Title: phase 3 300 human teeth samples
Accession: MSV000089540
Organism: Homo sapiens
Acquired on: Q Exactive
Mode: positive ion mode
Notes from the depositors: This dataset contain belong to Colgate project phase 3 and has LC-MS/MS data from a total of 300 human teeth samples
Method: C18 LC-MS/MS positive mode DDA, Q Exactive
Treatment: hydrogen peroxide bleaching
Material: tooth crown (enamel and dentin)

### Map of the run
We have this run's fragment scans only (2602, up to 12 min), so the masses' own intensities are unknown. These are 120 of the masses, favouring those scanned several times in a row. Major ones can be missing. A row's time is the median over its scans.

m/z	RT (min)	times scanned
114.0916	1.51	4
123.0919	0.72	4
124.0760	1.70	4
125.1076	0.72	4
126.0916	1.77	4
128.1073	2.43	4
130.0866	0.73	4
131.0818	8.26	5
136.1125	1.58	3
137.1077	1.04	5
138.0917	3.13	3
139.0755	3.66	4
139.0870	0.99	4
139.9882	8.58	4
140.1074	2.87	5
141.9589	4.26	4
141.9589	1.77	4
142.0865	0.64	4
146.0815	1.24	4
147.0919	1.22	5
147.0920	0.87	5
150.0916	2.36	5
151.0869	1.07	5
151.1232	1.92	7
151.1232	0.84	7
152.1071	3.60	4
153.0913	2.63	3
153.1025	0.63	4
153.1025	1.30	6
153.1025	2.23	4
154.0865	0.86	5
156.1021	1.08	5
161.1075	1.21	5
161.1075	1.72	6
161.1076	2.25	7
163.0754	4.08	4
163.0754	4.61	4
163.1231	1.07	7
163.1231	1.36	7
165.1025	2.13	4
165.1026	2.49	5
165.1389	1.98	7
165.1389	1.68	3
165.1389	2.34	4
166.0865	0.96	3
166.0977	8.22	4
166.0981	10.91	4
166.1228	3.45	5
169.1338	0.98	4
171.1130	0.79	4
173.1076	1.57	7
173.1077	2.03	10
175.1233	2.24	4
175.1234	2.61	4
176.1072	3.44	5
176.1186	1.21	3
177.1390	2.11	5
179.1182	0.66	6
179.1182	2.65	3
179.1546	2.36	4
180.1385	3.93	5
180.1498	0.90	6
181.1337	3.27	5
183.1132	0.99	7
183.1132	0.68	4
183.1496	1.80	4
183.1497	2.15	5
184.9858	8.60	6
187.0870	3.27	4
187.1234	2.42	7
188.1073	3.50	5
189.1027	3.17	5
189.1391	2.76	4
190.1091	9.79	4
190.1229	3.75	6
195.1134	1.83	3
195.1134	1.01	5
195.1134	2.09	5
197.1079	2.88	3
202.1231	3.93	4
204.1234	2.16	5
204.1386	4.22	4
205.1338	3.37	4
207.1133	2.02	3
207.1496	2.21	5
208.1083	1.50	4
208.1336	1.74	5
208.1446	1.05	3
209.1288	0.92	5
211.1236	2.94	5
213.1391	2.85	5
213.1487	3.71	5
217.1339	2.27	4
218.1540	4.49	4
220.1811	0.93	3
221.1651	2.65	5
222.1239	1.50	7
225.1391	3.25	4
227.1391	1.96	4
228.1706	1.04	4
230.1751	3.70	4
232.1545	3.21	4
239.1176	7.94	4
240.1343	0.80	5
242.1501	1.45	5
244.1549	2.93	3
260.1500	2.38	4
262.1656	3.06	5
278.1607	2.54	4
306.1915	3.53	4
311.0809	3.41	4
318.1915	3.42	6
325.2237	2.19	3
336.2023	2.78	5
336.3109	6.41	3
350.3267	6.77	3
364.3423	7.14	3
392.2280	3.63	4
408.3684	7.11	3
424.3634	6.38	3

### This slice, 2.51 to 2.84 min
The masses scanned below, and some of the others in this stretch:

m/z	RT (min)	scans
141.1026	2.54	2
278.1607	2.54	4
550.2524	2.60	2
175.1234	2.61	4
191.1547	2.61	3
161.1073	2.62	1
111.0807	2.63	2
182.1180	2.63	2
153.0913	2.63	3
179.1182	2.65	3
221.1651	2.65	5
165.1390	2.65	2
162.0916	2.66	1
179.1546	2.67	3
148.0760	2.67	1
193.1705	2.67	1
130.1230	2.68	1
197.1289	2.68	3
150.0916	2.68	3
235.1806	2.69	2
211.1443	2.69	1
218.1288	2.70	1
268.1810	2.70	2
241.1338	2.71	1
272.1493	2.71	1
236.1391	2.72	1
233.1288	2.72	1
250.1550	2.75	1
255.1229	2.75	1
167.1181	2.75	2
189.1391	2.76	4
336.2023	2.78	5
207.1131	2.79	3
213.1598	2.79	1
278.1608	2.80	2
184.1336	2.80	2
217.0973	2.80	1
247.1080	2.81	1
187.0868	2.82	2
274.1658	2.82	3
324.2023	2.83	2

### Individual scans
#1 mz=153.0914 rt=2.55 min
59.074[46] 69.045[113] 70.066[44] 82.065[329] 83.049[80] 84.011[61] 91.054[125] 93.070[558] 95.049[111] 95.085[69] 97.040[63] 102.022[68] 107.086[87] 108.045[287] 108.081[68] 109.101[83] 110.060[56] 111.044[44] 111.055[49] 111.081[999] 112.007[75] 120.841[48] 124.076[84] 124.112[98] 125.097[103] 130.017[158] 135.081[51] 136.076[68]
Composition C9H13O2+; not identified further. (p = 1.00).
Assigned peaks:
83.049 C5H7O+ (loss of C4H6O)
91.054 C7H7+ (loss of C2H6O2)
93.070 C7H9+ (loss of C2H4O2)
95.049 C6H7O+ (loss of C3H6O)
95.085 C7H11+ (loss of C2H2O2)
107.086 C8H11+ (loss of CH2O2)
109.101 C8H13+ (loss of CO2)
111.044 C6H7O2+ (loss of C3H6)
111.081 C7H11O+ (loss of C2H2O)
125.097 C8H13O+ (loss of CO)
135.081 C9H11O+ (loss of H2O)

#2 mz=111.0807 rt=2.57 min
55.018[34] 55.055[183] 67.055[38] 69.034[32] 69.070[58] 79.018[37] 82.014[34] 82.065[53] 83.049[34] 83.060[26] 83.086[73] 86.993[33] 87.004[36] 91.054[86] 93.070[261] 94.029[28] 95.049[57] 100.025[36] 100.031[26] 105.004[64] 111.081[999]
Composition C7H11O+; not identified further. (p = 1.00).
Assigned peaks:
55.018 C3H3O+ (loss of C4H8)
55.055 C4H7+ (loss of C3H4O)
67.055 C5H7+ (loss of C2H4O)
69.034 C4H5O+ (loss of C3H6)
69.070 C5H9+ (loss of C2H2O)
83.049 C5H7O+ (loss of C2H4)
83.086 C6H11+ (loss of CO)
93.070 C7H9+ (loss of H2O)
95.049 C6H7O+ (loss of CH4)
111.081 precursor

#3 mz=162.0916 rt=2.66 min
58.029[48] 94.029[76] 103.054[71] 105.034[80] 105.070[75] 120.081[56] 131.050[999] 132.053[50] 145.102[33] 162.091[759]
Composition C10H12NO+; not identified further. (p = 1.00).
Assigned peaks:
58.029 C2H4NO+
94.029 C5H4NO+ (loss of C5H8)
103.054 C8H7+ (loss of C2H5NO)
105.034 C7H5O+ (loss of C3H7N)
105.070 C8H9+ (loss of C2H3NO)
120.081 C8H10N+ (loss of C2H2O)
131.050 C9H7O+ (loss of CH5N)
162.091 precursor

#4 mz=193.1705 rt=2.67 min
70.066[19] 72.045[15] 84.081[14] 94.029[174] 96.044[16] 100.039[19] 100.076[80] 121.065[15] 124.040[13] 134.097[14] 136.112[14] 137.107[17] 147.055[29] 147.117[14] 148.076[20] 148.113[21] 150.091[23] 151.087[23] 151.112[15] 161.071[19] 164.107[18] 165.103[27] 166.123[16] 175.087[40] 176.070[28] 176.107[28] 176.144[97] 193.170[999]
Mass differences fit NH3 to 176.144, C2H7N to 148.113. Small ions: 148.113 C10H14N+, 147.117 C11H15+, 137.107 C8H13N2+, 136.112 C9H14N+, 134.097 C9H12N+, 84.081 C5H10N+, 70.066 C4H8N+.

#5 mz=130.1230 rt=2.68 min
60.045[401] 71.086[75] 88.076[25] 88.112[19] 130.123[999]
Likely formula C7H15NO ([M+H]+, ion C7H16NO+). (p = 0.97).
Assigned peaks:
60.045 C2H6NO+ (loss of C5H10)
71.086 C5H11+ (loss of C2H5NO)
88.076 C4H10NO+ (loss of C3H6)
88.112 C5H14N+ (loss of C2H2O)
130.123 precursor
Structure candidates for C7H15NO [M+H]+, most likely first:
0.07 N-pentylacetamide, CCCCCNC(C)=O
0.04 N-(3-Methylbutyl)acetamide, CC(=O)NCCC(C)C
0.89 none of these

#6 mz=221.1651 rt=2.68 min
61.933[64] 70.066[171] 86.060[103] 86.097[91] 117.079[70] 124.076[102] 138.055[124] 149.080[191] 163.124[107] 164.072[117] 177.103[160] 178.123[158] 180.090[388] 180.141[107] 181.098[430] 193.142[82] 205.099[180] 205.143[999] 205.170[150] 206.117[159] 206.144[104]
Composition C13H21N2O+; not identified further. A better scan would help confirm this. Some main peaks are unassigned, so the spectrum may be mixed.

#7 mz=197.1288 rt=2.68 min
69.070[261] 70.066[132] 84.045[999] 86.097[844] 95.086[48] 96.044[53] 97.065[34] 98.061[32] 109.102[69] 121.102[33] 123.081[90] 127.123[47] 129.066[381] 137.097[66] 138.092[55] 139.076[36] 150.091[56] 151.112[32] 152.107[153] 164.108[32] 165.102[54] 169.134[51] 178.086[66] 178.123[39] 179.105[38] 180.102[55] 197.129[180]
Composition C10H17N2O2+; not identified further. (p = 0.93). Likely class: Carboxylic acids and derivatives.
Assigned peaks:
69.070 C5H9+
70.066 C4H8N+
84.045 C4H6NO+
86.097 C5H12N+
95.086 C7H11+
96.044 C5H6NO+
109.102 C8H13+ (loss of C2H4N2O2)
123.081 C8H11O+ (loss of C2H6N2O)
127.123 C7H15N2+ (loss of C3H2O2)
129.066 C5H9N2O2+ (loss of C5H8)
137.097 C9H13O+ (loss of CH4N2O)
138.092 C8H12NO+ (loss of C2H5NO)
150.091 C9H12NO+ (loss of CH5NO)
152.107 C9H14NO+ (loss of CH3NO)
165.102 C9H13N2O+ (loss of CH4O)
169.134 C9H17N2O+ (loss of CO)
180.102 C10H14NO2+ (loss of NH3)
197.129 precursor

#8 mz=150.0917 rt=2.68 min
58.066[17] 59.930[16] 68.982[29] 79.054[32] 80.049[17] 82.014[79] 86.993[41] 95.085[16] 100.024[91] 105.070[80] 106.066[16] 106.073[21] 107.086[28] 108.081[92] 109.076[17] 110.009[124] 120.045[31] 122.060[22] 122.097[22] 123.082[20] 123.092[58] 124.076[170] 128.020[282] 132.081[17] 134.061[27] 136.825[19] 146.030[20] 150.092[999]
Tentative composition C9H12NO+.

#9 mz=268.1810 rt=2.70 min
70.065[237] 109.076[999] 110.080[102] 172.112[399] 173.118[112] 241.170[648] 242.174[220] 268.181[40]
Composition C17H22N3+; not identified further. (p = 0.99).
Assigned peaks:
70.065 C4H8N+
109.076 C6H9N2+
172.112 C12H14N+ (loss of C5H8N2)
241.170 C16H21N2+ (loss of HCN)
268.181 precursor

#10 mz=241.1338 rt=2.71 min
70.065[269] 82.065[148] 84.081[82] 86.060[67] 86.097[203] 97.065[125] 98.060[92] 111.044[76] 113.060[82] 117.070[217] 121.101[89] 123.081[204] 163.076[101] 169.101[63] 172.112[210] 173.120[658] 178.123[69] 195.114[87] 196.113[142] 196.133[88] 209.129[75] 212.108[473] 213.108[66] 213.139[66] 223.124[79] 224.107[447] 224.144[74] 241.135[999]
Composition C15H17N2O+; not identified further. (p = 0.98).
Assigned peaks:
70.065 C4H8N+
82.065 C5H8N+
84.081 C5H10N+
86.060 C4H8NO+
86.097 C5H12N+
97.065 C6H9O+
98.060 C5H8NO+
117.070 C9H9+
121.101 C9H13+
123.081 C8H11O+
169.101 C13H13+ (loss of C2H4N2O)
172.112 C12H14N+ (loss of C3H3NO)
173.120 C12H15N+•
196.113 C14H14N+ (loss of CH3NO)
212.108 C14H14NO+ (loss of CH3N)
213.139 C14H17N2+ (loss of CO)
223.124 C15H15N2+ (loss of H2O)
224.107 C15H14NO+ (loss of NH3)
241.135 precursor

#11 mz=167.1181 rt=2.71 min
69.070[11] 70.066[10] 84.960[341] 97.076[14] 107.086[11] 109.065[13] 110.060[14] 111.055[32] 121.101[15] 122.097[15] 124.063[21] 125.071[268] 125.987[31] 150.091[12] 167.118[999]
Composition C9H15N2O+; not identified further.

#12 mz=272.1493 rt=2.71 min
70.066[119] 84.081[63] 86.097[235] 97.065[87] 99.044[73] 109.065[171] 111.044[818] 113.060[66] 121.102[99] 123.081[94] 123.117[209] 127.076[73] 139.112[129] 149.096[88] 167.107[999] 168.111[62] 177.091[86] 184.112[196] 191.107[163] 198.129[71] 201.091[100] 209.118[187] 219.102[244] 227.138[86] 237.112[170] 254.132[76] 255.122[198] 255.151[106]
Composition C13H22NO5+; not identified further. (p = 1.00).
Assigned peaks:
97.065 C6H9O+
99.044 C5H7O2+
109.065 C7H9O+
111.044 C6H7O2+
113.060 C6H9O2+
121.102 C9H13+
123.081 C8H11O+
123.117 C9H15+
127.076 C7H11O2+
139.112 C9H15O+
149.096 C10H13O+
167.107 C10H15O2+
177.091 C11H13O2+
191.107 C12H15O2+
201.091 C13H13O2+
209.118 C12H17O3+ (loss of CH5NO2)
219.102 C13H15O3+ (loss of 2 H2O + NH3)
237.112 C13H17O4+ (loss of H2O + NH3)
255.122 C13H19O5+ (loss of NH3)

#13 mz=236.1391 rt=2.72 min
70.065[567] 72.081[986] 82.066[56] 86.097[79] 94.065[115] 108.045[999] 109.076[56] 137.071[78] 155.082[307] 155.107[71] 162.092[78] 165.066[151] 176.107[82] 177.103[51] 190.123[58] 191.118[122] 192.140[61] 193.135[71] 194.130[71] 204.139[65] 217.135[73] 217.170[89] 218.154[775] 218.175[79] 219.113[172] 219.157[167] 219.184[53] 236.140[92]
Likely formula C12H17N3O2 ([M+H]+, ion C12H18N3O2+). (p = 0.79).
Assigned peaks:
70.065 C4H8N+
72.081 C4H10N+
82.066 C5H8N+
86.097 C5H12N+
94.065 C6H8N+
108.045 C6H6NO+
109.076 C6H9N2+
137.071 C7H9N2O+ (loss of C5H9NO)
155.082 C7H11N2O2+ (loss of C5H7N)
155.107 C9H15O2+ (loss of C3H3N3)
162.092 C10H12NO+ (loss of C2H6N2O)
165.066 C8H9N2O2+ (loss of C4H9N)
176.107 C11H14NO+ (loss of CH4N2O)
177.103 C10H13N2O+ (loss of C2H5NO)
191.118 C11H15N2O+ (loss of CH3NO)
193.135 C11H17N2O+ (loss of HNCO)
219.113 C12H15N2O2+ (loss of NH3)
236.140 precursor
Structure candidates for C12H17N3O2 [M+H]+, most likely first:
0.07 Cn1cccc1C(=O)NCC(=O)N1CCCC1 (in silico)
0.04 Inidascamine, NC(C(=O)N1CCCC1)C(O)c1ccncc1
0.89 none of these

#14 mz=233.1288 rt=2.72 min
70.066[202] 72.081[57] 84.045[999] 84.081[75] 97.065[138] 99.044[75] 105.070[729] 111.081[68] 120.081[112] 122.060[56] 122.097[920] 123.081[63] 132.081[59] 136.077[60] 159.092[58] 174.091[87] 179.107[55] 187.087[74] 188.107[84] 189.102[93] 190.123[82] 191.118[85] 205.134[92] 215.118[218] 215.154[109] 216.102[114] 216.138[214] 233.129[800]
Composition C13H17N2O2+; not identified further. (p = 1.00). Likely class: Carboxylic acids and derivatives.
Assigned peaks:
70.066 C4H8N+
72.081 C4H10N+
84.045 C4H6NO+
84.081 C5H10N+
97.065 C6H9O+
99.044 C5H7O2+
105.070 C8H9+
111.081 C7H11O+
120.081 C8H10N+
122.060 C7H8NO+
122.097 C8H12N+
123.081 C8H11O+
132.081 C9H10N+
136.077 C8H10NO+ (loss of C5H7NO)
159.092 C10H11N2+ (loss of C3H6O2)
174.091 C11H12NO+ (loss of C2H5NO)
179.107 C11H15O2+ (loss of C2H2N2)
187.087 C11H11N2O+ (loss of C2H6O)
188.107 C12H14NO+ (loss of CH3NO)
189.102 C11H13N2O+ (loss of C2H4O)
190.123 C12H16NO+ (loss of HNCO)
191.118 C11H15N2O+ (loss of C2H2O)
205.134 C12H17N2O+ (loss of CO)
215.118 C13H15N2O+ (loss of H2O)
216.102 C13H14NO2+ (loss of NH3)
233.129 precursor

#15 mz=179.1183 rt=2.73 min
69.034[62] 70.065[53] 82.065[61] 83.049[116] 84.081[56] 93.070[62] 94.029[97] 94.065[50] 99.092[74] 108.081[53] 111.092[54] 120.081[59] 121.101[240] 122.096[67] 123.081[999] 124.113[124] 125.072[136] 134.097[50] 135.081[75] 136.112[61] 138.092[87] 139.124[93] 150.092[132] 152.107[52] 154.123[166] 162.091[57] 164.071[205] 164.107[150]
Composition C10H15N2O+; not identified further. (p = 0.93).
Assigned peaks:
69.034 C4H5O+
70.065 C4H8N+
82.065 C5H8N+ (loss of C5H7NO)
83.049 C5H7O+ (loss of C5H8N2)
84.081 C5H10N+ (loss of C5H5NO)
93.070 C7H9+ (loss of C3H6N2O)
94.029 C5H4NO+ (loss of C5H11N)
94.065 C6H8N+ (loss of C4H7NO)
99.092 C5H11N2+ (loss of C5H4O)
108.081 C7H10N+ (loss of C3H5NO)
111.092 C6H11N2+ (loss of C4H4O)
120.081 C8H10N+ (loss of C2H5NO)
121.101 C9H13+ (loss of CH2N2O)
122.096 C8H12N+ (loss of C2H3NO)
123.081 C8H11O+ (loss of C2H4N2)
124.113 C8H14N+ (loss of C2HNO)
125.072 C6H9N2O+ (loss of C4H6)
134.097 C9H12N+ (loss of CH3NO)
135.081 C9H11O+ (loss of CH4N2)
136.112 C9H14N+ (loss of HNCO)
138.092 C8H12NO+ (loss of C2H3N)
150.092 C9H12NO+ (loss of CH3N)
152.107 C9H14NO+ (loss of HCN)
162.091 C10H12NO+ (loss of NH3)

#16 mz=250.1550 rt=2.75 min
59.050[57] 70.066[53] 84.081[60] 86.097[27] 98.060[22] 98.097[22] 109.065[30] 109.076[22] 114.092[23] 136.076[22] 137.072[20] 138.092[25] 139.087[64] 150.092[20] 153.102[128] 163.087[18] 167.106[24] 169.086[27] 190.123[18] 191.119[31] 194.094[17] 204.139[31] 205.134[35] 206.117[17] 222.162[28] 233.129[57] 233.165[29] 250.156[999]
Likely formula C13H19N3O2 ([M+H]+, ion C13H20N3O2+). (p = 0.71).
Assigned peaks:
59.050 C3H7O+
70.066 C4H8N+
84.081 C5H10N+
86.097 C5H12N+
98.060 C5H8NO+
98.097 C6H12N+
109.065 C7H9O+
109.076 C6H9N2+
114.092 C6H12NO+
136.076 C8H10NO+
137.072 C7H9N2O+
138.092 C8H12NO+
139.087 C7H11N2O+
150.092 C9H12NO+
153.102 C8H13N2O+ (loss of C5H7NO)
163.087 C9H11N2O+ (loss of C4H9NO)
167.106 C10H15O2+ (loss of C3H5N3)
169.086 C7H11N3O2+•
190.123 C12H16NO+ (loss of CH4N2O)
205.134 C12H17N2O+ (loss of CH3NO)
206.117 C12H16NO2+ (loss of CH4N2)
233.129 C13H17N2O2+ (loss of NH3)
250.156 precursor

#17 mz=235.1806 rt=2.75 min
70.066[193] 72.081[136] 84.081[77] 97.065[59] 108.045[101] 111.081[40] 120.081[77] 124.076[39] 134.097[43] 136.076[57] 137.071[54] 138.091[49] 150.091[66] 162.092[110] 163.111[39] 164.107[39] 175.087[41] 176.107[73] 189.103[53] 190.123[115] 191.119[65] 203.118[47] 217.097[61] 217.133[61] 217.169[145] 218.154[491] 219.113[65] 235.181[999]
Composition C14H23N2O+; not identified further. (p = 0.96).
Assigned peaks:
70.066 C4H8N+
72.081 C4H10N+
84.081 C5H10N+
97.065 C6H9O+
108.045 C6H6NO+
111.081 C7H11O+
120.081 C8H10N+
124.076 C7H10NO+
134.097 C9H12N+
136.076 C8H10NO+ (loss of C6H13N)
137.071 C7H9N2O+ (loss of C7H14)
138.091 C8H12NO+ (loss of C6H11N)
150.091 C9H12NO+ (loss of C5H11N)
162.092 C10H12NO+ (loss of C4H11N)
164.107 C10H14NO+ (loss of C4H9N)
176.107 C11H14NO+ (loss of C3H9N)
190.123 C12H16NO+ (loss of C2H7N)
191.119 C11H15N2O+ (loss of C3H8)
218.154 C14H20NO+ (loss of NH3)
235.181 precursor

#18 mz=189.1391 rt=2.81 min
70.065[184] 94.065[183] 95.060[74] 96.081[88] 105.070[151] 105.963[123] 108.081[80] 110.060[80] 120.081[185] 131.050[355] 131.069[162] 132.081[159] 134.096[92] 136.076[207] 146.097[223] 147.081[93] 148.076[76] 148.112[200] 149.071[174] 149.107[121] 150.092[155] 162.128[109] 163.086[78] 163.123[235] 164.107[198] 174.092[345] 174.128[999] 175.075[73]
Tentative composition C12H17N2+.

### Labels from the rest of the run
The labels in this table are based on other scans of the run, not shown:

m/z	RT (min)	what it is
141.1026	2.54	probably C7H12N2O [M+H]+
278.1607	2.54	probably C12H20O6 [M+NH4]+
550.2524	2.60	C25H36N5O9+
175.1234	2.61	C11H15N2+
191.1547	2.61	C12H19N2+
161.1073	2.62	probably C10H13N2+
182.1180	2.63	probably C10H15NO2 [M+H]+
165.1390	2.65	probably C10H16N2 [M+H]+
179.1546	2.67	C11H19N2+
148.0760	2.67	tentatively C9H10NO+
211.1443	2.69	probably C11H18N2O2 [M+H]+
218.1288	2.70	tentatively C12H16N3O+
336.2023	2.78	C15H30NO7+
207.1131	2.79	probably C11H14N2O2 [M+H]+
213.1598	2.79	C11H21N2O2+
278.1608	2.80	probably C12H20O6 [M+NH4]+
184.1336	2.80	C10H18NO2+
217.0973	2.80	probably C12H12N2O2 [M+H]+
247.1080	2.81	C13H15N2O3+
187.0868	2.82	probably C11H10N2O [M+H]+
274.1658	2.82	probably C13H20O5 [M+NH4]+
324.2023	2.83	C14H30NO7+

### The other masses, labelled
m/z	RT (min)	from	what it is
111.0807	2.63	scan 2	C7H11O+
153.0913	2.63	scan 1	C9H13O2+
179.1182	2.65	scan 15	C10H15N2O+
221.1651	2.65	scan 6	probably C13H21N2O+ (the spectrum may be mixed)
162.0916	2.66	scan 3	C10H12NO+
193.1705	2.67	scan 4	unassigned
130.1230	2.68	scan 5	probably C7H15NO [M+H]+
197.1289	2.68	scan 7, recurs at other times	C10H17N2O2+ (perhaps background, or a peak's tail)
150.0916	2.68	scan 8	tentatively C9H12NO+
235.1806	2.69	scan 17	C14H23N2O+
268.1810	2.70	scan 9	C17H22N3+
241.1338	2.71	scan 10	C15H17N2O+
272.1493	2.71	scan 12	C13H22NO5+
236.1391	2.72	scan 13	probably C12H17N3O2 [M+H]+
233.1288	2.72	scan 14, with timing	probably [M+H-NH3]+ of the molecule that gives 250.1550 (C13H19N3O2)
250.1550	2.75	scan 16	probably C13H19N3O2 [M+H]+
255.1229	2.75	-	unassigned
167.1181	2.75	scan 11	probably C9H15N2O+
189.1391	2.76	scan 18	tentatively C12H17N2+

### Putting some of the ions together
- At 2.75 min, 2 masses probably come from one molecule, C13H19N3O2: 250.1550 [M+H]+ and 233.1288 [M+H-NH3]+.